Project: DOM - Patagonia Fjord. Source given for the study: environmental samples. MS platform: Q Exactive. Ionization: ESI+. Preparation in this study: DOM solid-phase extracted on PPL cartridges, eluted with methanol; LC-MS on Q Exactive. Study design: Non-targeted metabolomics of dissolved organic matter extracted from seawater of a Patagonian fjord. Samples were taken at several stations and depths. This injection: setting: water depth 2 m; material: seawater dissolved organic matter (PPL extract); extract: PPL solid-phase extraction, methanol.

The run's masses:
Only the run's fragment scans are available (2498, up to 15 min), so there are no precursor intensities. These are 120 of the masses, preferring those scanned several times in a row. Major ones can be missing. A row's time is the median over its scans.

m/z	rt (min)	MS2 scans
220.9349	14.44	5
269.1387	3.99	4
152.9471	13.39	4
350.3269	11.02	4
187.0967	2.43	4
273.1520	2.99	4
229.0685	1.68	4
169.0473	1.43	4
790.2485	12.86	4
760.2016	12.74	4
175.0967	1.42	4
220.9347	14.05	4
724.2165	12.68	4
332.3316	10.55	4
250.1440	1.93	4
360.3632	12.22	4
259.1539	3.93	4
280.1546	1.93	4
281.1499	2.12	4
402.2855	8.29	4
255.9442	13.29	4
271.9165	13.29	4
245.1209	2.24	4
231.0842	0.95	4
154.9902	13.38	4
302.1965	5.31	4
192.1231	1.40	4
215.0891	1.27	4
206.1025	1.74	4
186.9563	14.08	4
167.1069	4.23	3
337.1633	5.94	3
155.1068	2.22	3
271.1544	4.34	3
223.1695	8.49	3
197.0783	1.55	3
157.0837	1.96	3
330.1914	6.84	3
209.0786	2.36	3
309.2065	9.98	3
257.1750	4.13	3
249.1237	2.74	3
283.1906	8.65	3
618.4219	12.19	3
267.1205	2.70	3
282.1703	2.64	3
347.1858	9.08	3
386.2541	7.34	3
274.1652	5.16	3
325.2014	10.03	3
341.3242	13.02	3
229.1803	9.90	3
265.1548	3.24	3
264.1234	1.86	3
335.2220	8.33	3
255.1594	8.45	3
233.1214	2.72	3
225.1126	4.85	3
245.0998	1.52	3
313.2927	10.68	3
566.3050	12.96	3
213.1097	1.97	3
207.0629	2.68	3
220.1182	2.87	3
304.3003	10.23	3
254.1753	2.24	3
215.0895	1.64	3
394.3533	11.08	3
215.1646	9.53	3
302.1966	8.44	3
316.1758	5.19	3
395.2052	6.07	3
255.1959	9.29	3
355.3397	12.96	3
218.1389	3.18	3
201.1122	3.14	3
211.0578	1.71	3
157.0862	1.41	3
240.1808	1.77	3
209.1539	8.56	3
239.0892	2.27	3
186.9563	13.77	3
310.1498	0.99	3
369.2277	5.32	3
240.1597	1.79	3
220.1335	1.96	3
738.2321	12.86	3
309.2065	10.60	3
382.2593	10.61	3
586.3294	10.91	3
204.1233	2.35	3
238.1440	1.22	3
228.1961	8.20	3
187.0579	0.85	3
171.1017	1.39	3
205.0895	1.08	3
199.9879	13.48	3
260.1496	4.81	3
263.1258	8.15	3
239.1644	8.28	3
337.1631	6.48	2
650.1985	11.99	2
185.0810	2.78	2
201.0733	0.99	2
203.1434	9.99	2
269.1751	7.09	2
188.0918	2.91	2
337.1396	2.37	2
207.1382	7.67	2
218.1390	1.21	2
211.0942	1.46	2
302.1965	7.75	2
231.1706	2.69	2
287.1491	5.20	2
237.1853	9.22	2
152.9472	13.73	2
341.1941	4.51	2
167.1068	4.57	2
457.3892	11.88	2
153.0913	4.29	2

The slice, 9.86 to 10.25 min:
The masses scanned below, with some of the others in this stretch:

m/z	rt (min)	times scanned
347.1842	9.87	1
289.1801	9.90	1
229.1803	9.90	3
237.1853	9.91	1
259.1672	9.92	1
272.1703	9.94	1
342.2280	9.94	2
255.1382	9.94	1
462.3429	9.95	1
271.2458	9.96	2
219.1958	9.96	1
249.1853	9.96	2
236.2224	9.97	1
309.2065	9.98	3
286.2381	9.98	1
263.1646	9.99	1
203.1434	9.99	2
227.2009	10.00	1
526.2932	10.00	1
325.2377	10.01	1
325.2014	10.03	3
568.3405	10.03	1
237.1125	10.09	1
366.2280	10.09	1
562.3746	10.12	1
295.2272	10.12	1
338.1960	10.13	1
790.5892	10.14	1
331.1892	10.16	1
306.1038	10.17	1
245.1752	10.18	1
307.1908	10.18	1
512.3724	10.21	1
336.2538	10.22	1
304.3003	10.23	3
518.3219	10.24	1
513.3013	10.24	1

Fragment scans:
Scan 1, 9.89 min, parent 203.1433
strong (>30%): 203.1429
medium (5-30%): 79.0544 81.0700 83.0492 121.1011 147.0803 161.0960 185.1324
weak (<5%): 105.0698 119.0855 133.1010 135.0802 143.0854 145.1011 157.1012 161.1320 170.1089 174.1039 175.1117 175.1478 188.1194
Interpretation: Composition C14H19O+; not identified further.
Fragment ions:
m/z 79.0544 C6H7+ (C8H12O lost)
m/z 81.0700 C6H9+ (C8H10O lost)
m/z 83.0492 C5H7O+ (C9H12 lost)
m/z 105.0698 C8H9+ (C6H10O lost)
m/z 119.0855 C9H11+ (C5H8O lost)
m/z 143.0854 C11H11+ (C3H8O lost)
m/z 145.1011 C11H13+ (C3H6O lost)
m/z 147.0803 C10H11O+ (C4H8 lost)
m/z 157.1012 C12H13+ (C2H6O lost)
m/z 161.0960 C11H13O+ (C3H6 lost)
m/z 170.1089 C13H14+•
m/z 175.1117 C12H15O+ (C2H4 lost)
m/z 175.1478 C13H19+ (CO lost)
m/z 185.1324 C14H17+ (H2O lost)
m/z 203.1429 C14H19O+ (precursor)

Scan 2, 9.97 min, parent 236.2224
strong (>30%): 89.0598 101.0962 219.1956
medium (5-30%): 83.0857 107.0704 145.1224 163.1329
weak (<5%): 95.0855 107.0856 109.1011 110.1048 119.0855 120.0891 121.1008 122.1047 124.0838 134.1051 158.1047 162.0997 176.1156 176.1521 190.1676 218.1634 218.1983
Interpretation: Ion C12H30NO3+, likely [M+NH4]+ of C12H26O3; structure open.
Fragment ions:
m/z 83.0857 C6H11+
m/z 95.0855 C7H11+
m/z 101.0962 C6H13O+
m/z 107.0704 C4H11O3+ (C8H19N lost)
m/z 109.1011 C8H13+
m/z 163.1329 C8H19O3+ (C4H11N lost)
m/z 219.1956 C12H27O3+ (NH3 lost)
Ranked candidates for C12H26O3 [M+NH4]+:
1-[2-(2-butoxyethoxy)ethoxy]butane, CCCCOCCOCCOCCCC 50%
none of these 50%

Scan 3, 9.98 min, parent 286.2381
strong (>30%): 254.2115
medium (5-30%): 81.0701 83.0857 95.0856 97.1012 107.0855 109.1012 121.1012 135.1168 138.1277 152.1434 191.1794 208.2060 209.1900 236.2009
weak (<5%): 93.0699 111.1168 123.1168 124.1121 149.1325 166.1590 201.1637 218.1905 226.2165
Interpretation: Ion C16H32NO3+, likely [M+H]+ of C16H31NO3; structure open.
Fragment ions:
m/z 81.0701 C6H9+
m/z 83.0857 C6H11+
m/z 93.0699 C7H9+
m/z 95.0856 C7H11+ (C9H21NO3 lost)
m/z 97.1012 C7H13+ (C9H19NO3 lost)
m/z 107.0855 C8H11+
m/z 109.1012 C8H13+ (C8H19NO3 lost)
m/z 135.1168 C10H15+
m/z 138.1277 C9H16N+ (C7H16O3 lost)
m/z 149.1325 C11H17+
m/z 152.1434 C10H18N+ (C6H14O3 lost)
m/z 166.1590 C11H20N+ (C5H12O3 lost)
m/z 191.1794 C14H23+
m/z 201.1637 C15H21+
m/z 208.2060 C14H26N+ (C2H6O3 lost)
m/z 209.1900 C14H25O+ (C2H7NO2 lost)
m/z 226.2165 C14H28NO+ (C2H4O2 lost)
m/z 236.2009 C15H26NO+
m/z 254.2115 C15H28NO2+ (CH4O lost)

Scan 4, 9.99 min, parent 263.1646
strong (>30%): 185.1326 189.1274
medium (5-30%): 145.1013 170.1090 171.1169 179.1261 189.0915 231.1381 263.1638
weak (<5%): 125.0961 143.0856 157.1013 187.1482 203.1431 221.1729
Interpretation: Composition C16H23O3+; not identified further.
Fragment ions:
m/z 143.0856 C11H11+ (C5H12O3 lost)
m/z 145.1013 C11H13+ (C5H10O3 lost)
m/z 157.1013 C12H13+ (C4H10O3 lost)
m/z 171.1169 C13H15+ (C3H8O3 lost)
m/z 185.1326 C14H17+ (C2H6O3 lost)
m/z 189.0915 C12H13O2+ (C4H10O lost)
m/z 189.1274 C13H17O+ (C3H6O2 lost)
m/z 231.1381 C15H19O2+ (CH4O lost)
m/z 263.1638 C16H23O3+ (precursor)

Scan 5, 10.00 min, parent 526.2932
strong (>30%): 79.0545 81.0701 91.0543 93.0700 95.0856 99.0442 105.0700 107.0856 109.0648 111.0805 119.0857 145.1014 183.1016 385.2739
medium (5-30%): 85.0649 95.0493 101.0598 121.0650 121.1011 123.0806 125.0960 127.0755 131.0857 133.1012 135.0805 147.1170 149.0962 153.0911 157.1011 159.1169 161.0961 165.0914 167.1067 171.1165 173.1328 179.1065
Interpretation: lysophosphatidylethanolamine; LPE 22:6; C27H44NO7P; [M+H]+.
Fragment ions:
m/z 79.0545 C6H7+
m/z 81.0701 C6H9+
m/z 85.0649 C5H9O+
m/z 91.0543 C7H7+
m/z 93.0700 C7H9+
m/z 95.0493 C6H7O+
m/z 95.0856 C7H11+
m/z 99.0442 C5H7O2+
m/z 101.0598 C5H9O2+
m/z 105.0700 C8H9+
m/z 107.0856 C8H11+
m/z 109.0648 C7H9O+
m/z 111.0805 C7H11O+
m/z 119.0857 C9H11+
m/z 121.0650 C8H9O+
m/z 125.0960 C8H13O+
m/z 127.0755 C7H11O2+
m/z 131.0857 C10H11+
m/z 145.1014 C11H13+
m/z 147.1170 C11H15+
m/z 153.0911 C9H13O2+
m/z 157.1011 C12H13+
m/z 159.1169 C12H15+
m/z 161.0961 C11H13O+
m/z 165.0914 C10H13O2+
m/z 167.1067 C10H15O2+
m/z 171.1165 C13H15+
m/z 173.1328 C13H17+
m/z 179.1065 C11H15O2+
m/z 183.1016 C10H15O3+
m/z 385.2739 C25H37O3+ (C2H8NO4P lost)

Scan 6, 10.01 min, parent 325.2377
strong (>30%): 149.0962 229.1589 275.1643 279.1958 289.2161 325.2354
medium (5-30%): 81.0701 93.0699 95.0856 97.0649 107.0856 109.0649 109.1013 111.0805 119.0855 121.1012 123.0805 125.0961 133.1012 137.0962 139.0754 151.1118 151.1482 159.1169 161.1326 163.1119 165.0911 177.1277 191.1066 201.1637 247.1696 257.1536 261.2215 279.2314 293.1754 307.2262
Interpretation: Precursor loses H2O to 307.2262, 2 H2O to 289.2161, C2H6O to 279.1958, CH2O2 + H2O to 261.2215. Low-mass fragments fit 163.1119 C11H15O+, 161.1326 C12H17+, 151.1482 C11H19+, 151.1118 C10H15O+, 137.0962 C9H13O+, 125.0961 C8H13O+, 119.0855 C9H11+, 111.0805 C7H11O+, 109.1013 C8H13+, 109.0649 C7H9O+, 107.0856 C8H11+, 97.0649 C6H9O+, 95.0856 C7H11+, 93.0699 C7H9+, 81.0701 C6H9+.

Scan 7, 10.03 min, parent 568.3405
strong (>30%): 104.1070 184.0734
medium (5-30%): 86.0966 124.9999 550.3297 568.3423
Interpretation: Lipid: LPC 22:6 (C30H50NO7P, [M+H]+). Double-bond position and branching are not determined.
Fragment ions:
m/z 86.0966 C5H12N+
m/z 104.1070 C5H14NO+
m/z 124.9999 C2H6O4P+
m/z 184.0734 C5H15NO4P+
m/z 550.3297 C30H49NO6P+ (H2O lost)
m/z 568.3423 C30H51NO7P+ (precursor)

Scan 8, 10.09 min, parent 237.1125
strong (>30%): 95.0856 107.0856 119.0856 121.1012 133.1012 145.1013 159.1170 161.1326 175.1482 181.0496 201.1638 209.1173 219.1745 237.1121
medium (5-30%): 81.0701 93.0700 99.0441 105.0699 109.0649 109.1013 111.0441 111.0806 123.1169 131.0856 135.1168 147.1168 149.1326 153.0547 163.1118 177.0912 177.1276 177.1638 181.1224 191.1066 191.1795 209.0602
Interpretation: Composition C13H17O4+; not identified further.
Fragment ions:
m/z 81.0701 C6H9+ (C7H8O4 lost)
m/z 93.0700 C7H9+ (C6H8O4 lost)
m/z 95.0856 C7H11+ (C6H6O4 lost)
m/z 99.0441 C5H7O2+ (C8H10O2 lost)
m/z 105.0699 C8H9+ (C5H8O4 lost)
m/z 107.0856 C8H11+ (C5H6O4 lost)
m/z 109.0649 C7H9O+ (C6H8O3 lost)
m/z 109.1013 C8H13+ (C5H4O4 lost)
m/z 111.0441 C6H7O2+ (C7H10O2 lost)
m/z 111.0806 C7H11O+ (C6H6O3 lost)
m/z 119.0856 C9H11+ (C4H6O4 lost)
m/z 123.1169 C9H15+ (C4H2O4 lost)
m/z 131.0856 C10H11+ (C3H6O4 lost)
m/z 135.1168 C10H15+ (C3H2O4 lost)
m/z 145.1013 C11H13+ (C2H4O4 lost)
m/z 147.1168 C11H15+ (C2H2O4 lost)
m/z 149.1326 C11H17+ (C2O4 lost)
m/z 153.0547 C8H9O3+ (C5H8O lost)
m/z 159.1170 C12H15+ (CH2O4 lost)
m/z 163.1118 C11H15O+ (C2H2O3 lost)
m/z 177.0912 C11H13O2+ (C2H4O2 lost)
m/z 181.0496 C9H9O4+ (C4H8 lost)
m/z 181.1224 C11H17O2+ (C2O2 lost)
m/z 191.1066 C12H15O2+ (CH2O2 lost)
m/z 209.1173 C12H17O3+ (CO lost)
m/z 237.1121 C13H17O4+ (precursor)

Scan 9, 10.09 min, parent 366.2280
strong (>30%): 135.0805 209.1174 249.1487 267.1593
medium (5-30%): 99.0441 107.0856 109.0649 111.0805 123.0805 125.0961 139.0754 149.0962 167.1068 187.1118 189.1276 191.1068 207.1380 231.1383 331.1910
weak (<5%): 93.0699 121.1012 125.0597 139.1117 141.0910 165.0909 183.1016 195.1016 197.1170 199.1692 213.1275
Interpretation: Composition C20H32NO5+; not identified further.
Fragment ions:
m/z 99.0441 C5H7O2+
m/z 107.0856 C8H11+
m/z 109.0649 C7H9O+
m/z 111.0805 C7H11O+
m/z 125.0961 C8H13O+
m/z 139.0754 C8H11O2+
m/z 139.1117 C9H15O+
m/z 167.1068 C10H15O2+ (C10H17NO3 lost)
m/z 187.1118 C13H15O+ (C7H17NO4 lost)
m/z 189.1276 C13H17O+ (C7H15NO4 lost)
m/z 191.1068 C12H15O2+ (C8H17NO3 lost)
m/z 199.1692 C12H23O2+ (C8H9NO3 lost)
m/z 207.1380 C13H19O2+ (C7H13NO3 lost)
m/z 209.1174 C12H17O3+ (C8H15NO2 lost)
m/z 231.1383 C15H19O2+ (C5H13NO3 lost)
m/z 249.1487 C15H21O3+ (C5H11NO2 lost)
m/z 267.1593 C15H23O4+ (C5H9NO lost)
m/z 331.1910 C20H27O4+ (H2O + NH3 lost)

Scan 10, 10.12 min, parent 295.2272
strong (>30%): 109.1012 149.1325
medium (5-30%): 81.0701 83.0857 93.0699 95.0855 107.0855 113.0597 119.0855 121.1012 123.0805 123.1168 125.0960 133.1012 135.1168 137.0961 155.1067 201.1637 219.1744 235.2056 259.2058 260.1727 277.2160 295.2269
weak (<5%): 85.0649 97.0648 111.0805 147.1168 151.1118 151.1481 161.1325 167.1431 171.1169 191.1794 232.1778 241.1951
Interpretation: Composition C18H31O3+; not identified further.
Fragment ions:
m/z 81.0701 C6H9+
m/z 83.0857 C6H11+
m/z 85.0649 C5H9O+
m/z 93.0699 C7H9+
m/z 95.0855 C7H11+
m/z 107.0855 C8H11+ (C10H20O3 lost)
m/z 109.1012 C8H13+ (C10H18O3 lost)
m/z 113.0597 C6H9O2+ (C12H22O lost)
m/z 119.0855 C9H11+ (C9H20O3 lost)
m/z 123.1168 C9H15+ (C9H16O3 lost)
m/z 125.0960 C8H13O+ (C10H18O2 lost)
m/z 135.1168 C10H15+ (C8H16O3 lost)
m/z 137.0961 C9H13O+ (C9H18O2 lost)
m/z 147.1168 C11H15+ (C7H16O3 lost)
m/z 149.1325 C11H17+ (C7H14O3 lost)
m/z 151.1118 C10H15O+ (C8H16O2 lost)
m/z 155.1067 C9H15O2+ (C9H16O lost)
m/z 161.1325 C12H17+ (C6H14O3 lost)
m/z 167.1431 C11H19O+ (C7H12O2 lost)
m/z 201.1637 C15H21+
m/z 219.1744 C15H23O+ (C3H8O2 lost)
m/z 235.2056 C16H27O+ (C2H4O2 lost)
m/z 259.2058 C18H27O+ (2 H2O lost)
m/z 277.2160 C18H29O2+ (H2O lost)
m/z 295.2269 C18H31O3+ (precursor)

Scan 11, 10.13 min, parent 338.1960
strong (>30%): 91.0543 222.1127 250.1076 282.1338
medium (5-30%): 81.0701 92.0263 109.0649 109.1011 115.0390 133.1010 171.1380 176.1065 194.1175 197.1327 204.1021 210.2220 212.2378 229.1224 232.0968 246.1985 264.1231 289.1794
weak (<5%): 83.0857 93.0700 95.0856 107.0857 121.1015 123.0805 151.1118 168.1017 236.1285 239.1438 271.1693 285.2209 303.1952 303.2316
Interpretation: Ion C18H28NO5+, likely [M+H]+ of C18H27NO5; structure open.
Fragment ions:
m/z 81.0701 C6H9+
m/z 83.0857 C6H11+
m/z 91.0543 C7H7+
m/z 109.0649 C7H9O+
m/z 109.1011 C8H13+
m/z 115.0390 C5H7O3+
m/z 171.1380 C10H19O2+ (C8H9NO3 lost)
m/z 176.1065 C11H14NO+ (C7H14O4 lost)
m/z 194.1175 C11H16NO2+ (C7H12O3 lost)
m/z 197.1327 C15H17+
m/z 204.1021 C12H14NO2+ (C6H14O3 lost)
m/z 222.1127 C12H16NO3+ (C6H12O2 lost)
m/z 229.1224 C15H17O2+
m/z 236.1285 C13H18NO3+ (C5H10O2 lost)
m/z 239.1438 C17H19O+
m/z 246.1985 C17H26O+•
m/z 250.1076 C13H16NO4+ (C5H12O lost)
m/z 264.1231 C14H18NO4+ (C4H10O lost)
m/z 282.1338 C14H20NO5+ (C4H8 lost)

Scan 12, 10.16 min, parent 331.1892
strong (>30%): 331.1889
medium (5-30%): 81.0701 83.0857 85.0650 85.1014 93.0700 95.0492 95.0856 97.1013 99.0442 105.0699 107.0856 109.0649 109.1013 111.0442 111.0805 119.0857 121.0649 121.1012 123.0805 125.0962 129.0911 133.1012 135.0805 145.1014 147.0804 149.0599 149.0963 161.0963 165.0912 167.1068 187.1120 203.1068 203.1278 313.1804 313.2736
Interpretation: Ion formula probably C18H28NaO4+. This ion alone may not settle the call.
Fragment ions:
m/z 81.0701 C6H9+
m/z 83.0857 C6H11+
m/z 85.0650 C5H9O+
m/z 85.1014 C6H13+
m/z 93.0700 C7H9+
m/z 95.0492 C6H7O+
m/z 95.0856 C7H11+
m/z 97.1013 C7H13+
m/z 99.0442 C5H7O2+
m/z 105.0699 C8H9+
m/z 107.0856 C8H11+
m/z 109.0649 C7H9O+
m/z 109.1013 C8H13+
m/z 111.0442 C6H7O2+
m/z 111.0805 C7H11O+
m/z 119.0857 C9H11+
m/z 121.0649 C8H9O+
m/z 125.0962 C8H13O+
m/z 129.0911 C7H13O2+
m/z 145.1014 C11H13+ (C7H15NaO4 lost)
m/z 147.0804 C10H11O+ (C8H17NaO3 lost)
m/z 149.0599 C9H9O2+ (C9H19NaO2 lost)
m/z 161.0963 C11H13O+ (C7H15NaO3 lost)
m/z 165.0912 C10H13O2+ (C8H15NaO2 lost)
m/z 167.1068 C10H15O2+ (C8H13NaO2 lost)
m/z 187.1120 C13H15O+
m/z 203.1068 C13H15O2+
m/z 203.1278 C10H19O4+ (C8H9Na lost)
m/z 331.1889 C18H28NaO4+ (precursor)

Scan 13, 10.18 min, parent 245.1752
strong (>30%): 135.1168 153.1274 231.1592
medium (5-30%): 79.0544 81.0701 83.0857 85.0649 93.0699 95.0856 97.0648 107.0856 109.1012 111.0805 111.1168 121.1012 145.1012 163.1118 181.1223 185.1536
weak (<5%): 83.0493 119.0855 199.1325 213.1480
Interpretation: Ion C13H25O4+, likely [M+H]+ of C13H24O4; structure open. Likely class: Fatty Acyls.
Fragment ions:
m/z 79.0544 C6H7+
m/z 81.0701 C6H9+ (C7H16O4 lost)
m/z 83.0857 C6H11+ (C7H14O4 lost)
m/z 85.0649 C5H9O+ (C8H16O3 lost)
m/z 93.0699 C7H9+
m/z 95.0856 C7H11+ (C6H14O4 lost)
m/z 97.0648 C6H9O+ (C7H16O3 lost)
m/z 107.0856 C8H11+
m/z 109.1012 C8H13+ (C5H12O4 lost)
m/z 111.0805 C7H11O+ (C6H14O3 lost)
m/z 111.1168 C8H15+ (C5H10O4 lost)
m/z 135.1168 C10H15+
m/z 145.1012 C11H13+
m/z 153.1274 C10H17O+ (C3H8O3 lost)
m/z 163.1118 C11H15O+
m/z 181.1223 C11H17O2+
m/z 185.1536 C11H21O2+ (C2H4O2 lost)
m/z 231.1592 C12H23O4+ (CH2 lost)
Ranked candidates for C13H24O4 [M+H]+:
Dimethyl undecanedioate, COC(=O)CCCCCCCCCC(=O)OC 14%
12-methoxy-12-oxododecanoic acid, COC(=O)CCCCCCCCCCC(=O)O 4%
none of these 82%

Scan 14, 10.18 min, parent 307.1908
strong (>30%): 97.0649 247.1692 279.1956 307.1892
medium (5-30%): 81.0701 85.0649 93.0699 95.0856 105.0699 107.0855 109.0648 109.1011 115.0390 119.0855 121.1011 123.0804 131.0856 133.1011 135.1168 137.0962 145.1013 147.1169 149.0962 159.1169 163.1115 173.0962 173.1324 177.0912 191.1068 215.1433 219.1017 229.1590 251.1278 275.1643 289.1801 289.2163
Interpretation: Composition C18H27O4+; not identified further.
Fragment ions:
m/z 81.0701 C6H9+
m/z 85.0649 C5H9O+
m/z 93.0699 C7H9+
m/z 95.0856 C7H11+
m/z 97.0649 C6H9O+
m/z 105.0699 C8H9+
m/z 107.0855 C8H11+
m/z 109.0648 C7H9O+ (C11H18O3 lost)
m/z 109.1011 C8H13+ (C10H14O4 lost)
m/z 115.0390 C5H7O3+ (C13H20O lost)
m/z 119.0855 C9H11+ (C9H16O4 lost)
m/z 131.0856 C10H11+ (C8H16O4 lost)
m/z 135.1168 C10H15+ (C8H12O4 lost)
m/z 137.0962 C9H13O+ (C9H14O3 lost)
m/z 145.1013 C11H13+ (C7H14O4 lost)
m/z 147.1169 C11H15+ (C7H12O4 lost)
m/z 159.1169 C12H15+ (C6H12O4 lost)
m/z 163.1115 C11H15O+ (C7H12O3 lost)
m/z 173.0962 C12H13O+ (C6H14O3 lost)
m/z 173.1324 C13H17+ (C5H10O4 lost)
m/z 177.0912 C11H13O2+ (C7H14O2 lost)
m/z 191.1068 C12H15O2+ (C6H12O2 lost)
m/z 215.1433 C15H19O+ (C3H8O3 lost)
m/z 219.1017 C13H15O3+ (C5H12O lost)
m/z 229.1590 C16H21O+ (C2H6O3 lost)
m/z 247.1692 C16H23O2+ (C2H4O2 lost)
m/z 251.1278 C14H19O4+ (C4H8 lost)
m/z 275.1643 C17H23O3+ (CH4O lost)
m/z 279.1956 C17H27O3+ (CO lost)
m/z 289.1801 C18H25O3+ (H2O lost)
m/z 307.1892 C18H27O4+ (precursor)

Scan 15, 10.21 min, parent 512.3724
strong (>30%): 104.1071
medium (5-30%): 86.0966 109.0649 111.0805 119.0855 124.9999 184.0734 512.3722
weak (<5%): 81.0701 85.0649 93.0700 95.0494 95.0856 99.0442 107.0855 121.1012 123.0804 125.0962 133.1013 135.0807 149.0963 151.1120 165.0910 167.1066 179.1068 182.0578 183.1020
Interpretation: Composition C25H55NO7P+; not identified further. Likely class: Glycerophospholipids.
Fragment ions:
m/z 85.0649 C5H9O+
m/z 86.0966 C5H12N+
m/z 93.0700 C7H9+
m/z 95.0856 C7H11+
m/z 99.0442 C5H7O2+
m/z 104.1071 C5H14NO+
m/z 107.0855 C8H11+
m/z 109.0649 C7H9O+
m/z 111.0805 C7H11O+
m/z 119.0855 C9H11+
m/z 124.9999 C2H6O4P+
m/z 167.1066 C10H15O2+
m/z 184.0734 C5H15NO4P+
m/z 512.3722 C25H55NO7P+ (precursor)

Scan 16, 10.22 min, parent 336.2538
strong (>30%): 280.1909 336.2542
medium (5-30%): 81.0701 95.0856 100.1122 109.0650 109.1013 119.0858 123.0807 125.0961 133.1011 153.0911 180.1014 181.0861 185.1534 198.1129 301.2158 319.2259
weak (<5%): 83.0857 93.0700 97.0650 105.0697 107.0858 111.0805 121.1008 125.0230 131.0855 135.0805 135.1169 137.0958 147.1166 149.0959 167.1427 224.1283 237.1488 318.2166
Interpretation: Composition C20H34NO3+; not identified further.
Fragment ions:
m/z 81.0701 C6H9+
m/z 83.0857 C6H11+
m/z 93.0700 C7H9+
m/z 95.0856 C7H11+
m/z 100.1122 C6H14N+
m/z 107.0858 C8H11+
m/z 109.0650 C7H9O+
m/z 109.1013 C8H13+
m/z 111.0805 C7H11O+
m/z 119.0858 C9H11+
m/z 125.0230 C6H5O3+
m/z 125.0961 C8H13O+
m/z 153.0911 C9H13O2+ (C11H21NO lost)
m/z 180.1014 C10H14NO2+ (C10H20O lost)
m/z 181.0861 C10H13O3+ (C10H21N lost)
m/z 185.1534 C11H21O2+ (C9H13NO lost)
m/z 198.1129 C10H16NO3+ (C10H18 lost)
m/z 224.1283 C12H18NO3+ (C8H16 lost)
m/z 237.1488 C14H21O3+ (C6H13N lost)
m/z 280.1909 C16H26NO3+ (C4H8 lost)
m/z 301.2158 C20H29O2+ (H2O + NH3 lost)
m/z 319.2259 C20H31O3+ (NH3 lost)
m/z 336.2542 C20H34NO3+ (precursor)

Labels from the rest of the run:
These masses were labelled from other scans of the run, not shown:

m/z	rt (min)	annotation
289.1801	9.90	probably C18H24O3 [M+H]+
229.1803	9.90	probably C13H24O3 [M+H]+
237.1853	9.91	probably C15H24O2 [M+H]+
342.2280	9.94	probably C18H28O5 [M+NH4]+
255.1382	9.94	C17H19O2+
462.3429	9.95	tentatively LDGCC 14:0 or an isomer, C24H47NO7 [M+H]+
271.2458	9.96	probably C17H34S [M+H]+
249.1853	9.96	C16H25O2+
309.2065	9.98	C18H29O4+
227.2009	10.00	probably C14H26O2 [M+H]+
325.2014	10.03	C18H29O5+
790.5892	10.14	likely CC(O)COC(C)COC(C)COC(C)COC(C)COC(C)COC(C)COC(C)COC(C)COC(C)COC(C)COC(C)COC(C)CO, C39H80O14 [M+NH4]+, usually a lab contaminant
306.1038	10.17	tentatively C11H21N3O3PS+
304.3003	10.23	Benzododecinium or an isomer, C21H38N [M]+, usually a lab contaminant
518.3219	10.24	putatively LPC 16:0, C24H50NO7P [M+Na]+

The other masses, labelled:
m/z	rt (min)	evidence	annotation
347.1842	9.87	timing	probably [M+Na]+ of the molecule that gives 342.2280 (C18H28O5)
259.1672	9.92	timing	probably [M+Na]+ of the molecule that gives 237.1853 (C15H24O2)
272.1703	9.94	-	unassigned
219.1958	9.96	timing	probably [M+H]+ of the molecule that gives 236.2224 (C12H26O3)
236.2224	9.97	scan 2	probably C12H26O3 [M+NH4]+
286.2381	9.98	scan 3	probably C16H31NO3 [M+H]+
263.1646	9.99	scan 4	C16H23O3+
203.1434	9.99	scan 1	C14H19O+
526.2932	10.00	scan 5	LPE 22:6, C27H44NO7P [M+H]+
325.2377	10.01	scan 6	unassigned
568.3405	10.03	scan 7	LPC 22:6, C30H50NO7P [M+H]+
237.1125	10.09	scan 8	C13H17O4+
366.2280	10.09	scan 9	C20H32NO5+
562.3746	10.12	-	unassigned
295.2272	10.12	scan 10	C18H31O3+
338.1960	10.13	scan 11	probably C18H27NO5 [M+H]+
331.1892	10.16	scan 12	tentatively C18H28NaO4+
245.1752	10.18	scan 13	probably C13H24O4 [M+H]+
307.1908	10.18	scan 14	C18H27O4+
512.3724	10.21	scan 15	C25H55NO7P+
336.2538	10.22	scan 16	C20H34NO3+
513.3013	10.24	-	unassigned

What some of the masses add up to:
- At 9.91 min, 2 masses probably come from one molecule, C15H24O2: 237.1853 [M+H]+ and 259.1672 [M+Na]+.
- At 9.94 min, 2 masses probably come from one molecule, C18H28O5: 342.2280 [M+NH4]+ and 347.1842 [M+Na]+.
- At 9.97 min, 2 masses probably come from one molecule, C12H26O3: 236.2224 [M+NH4]+ and 219.1958 [M+H]+.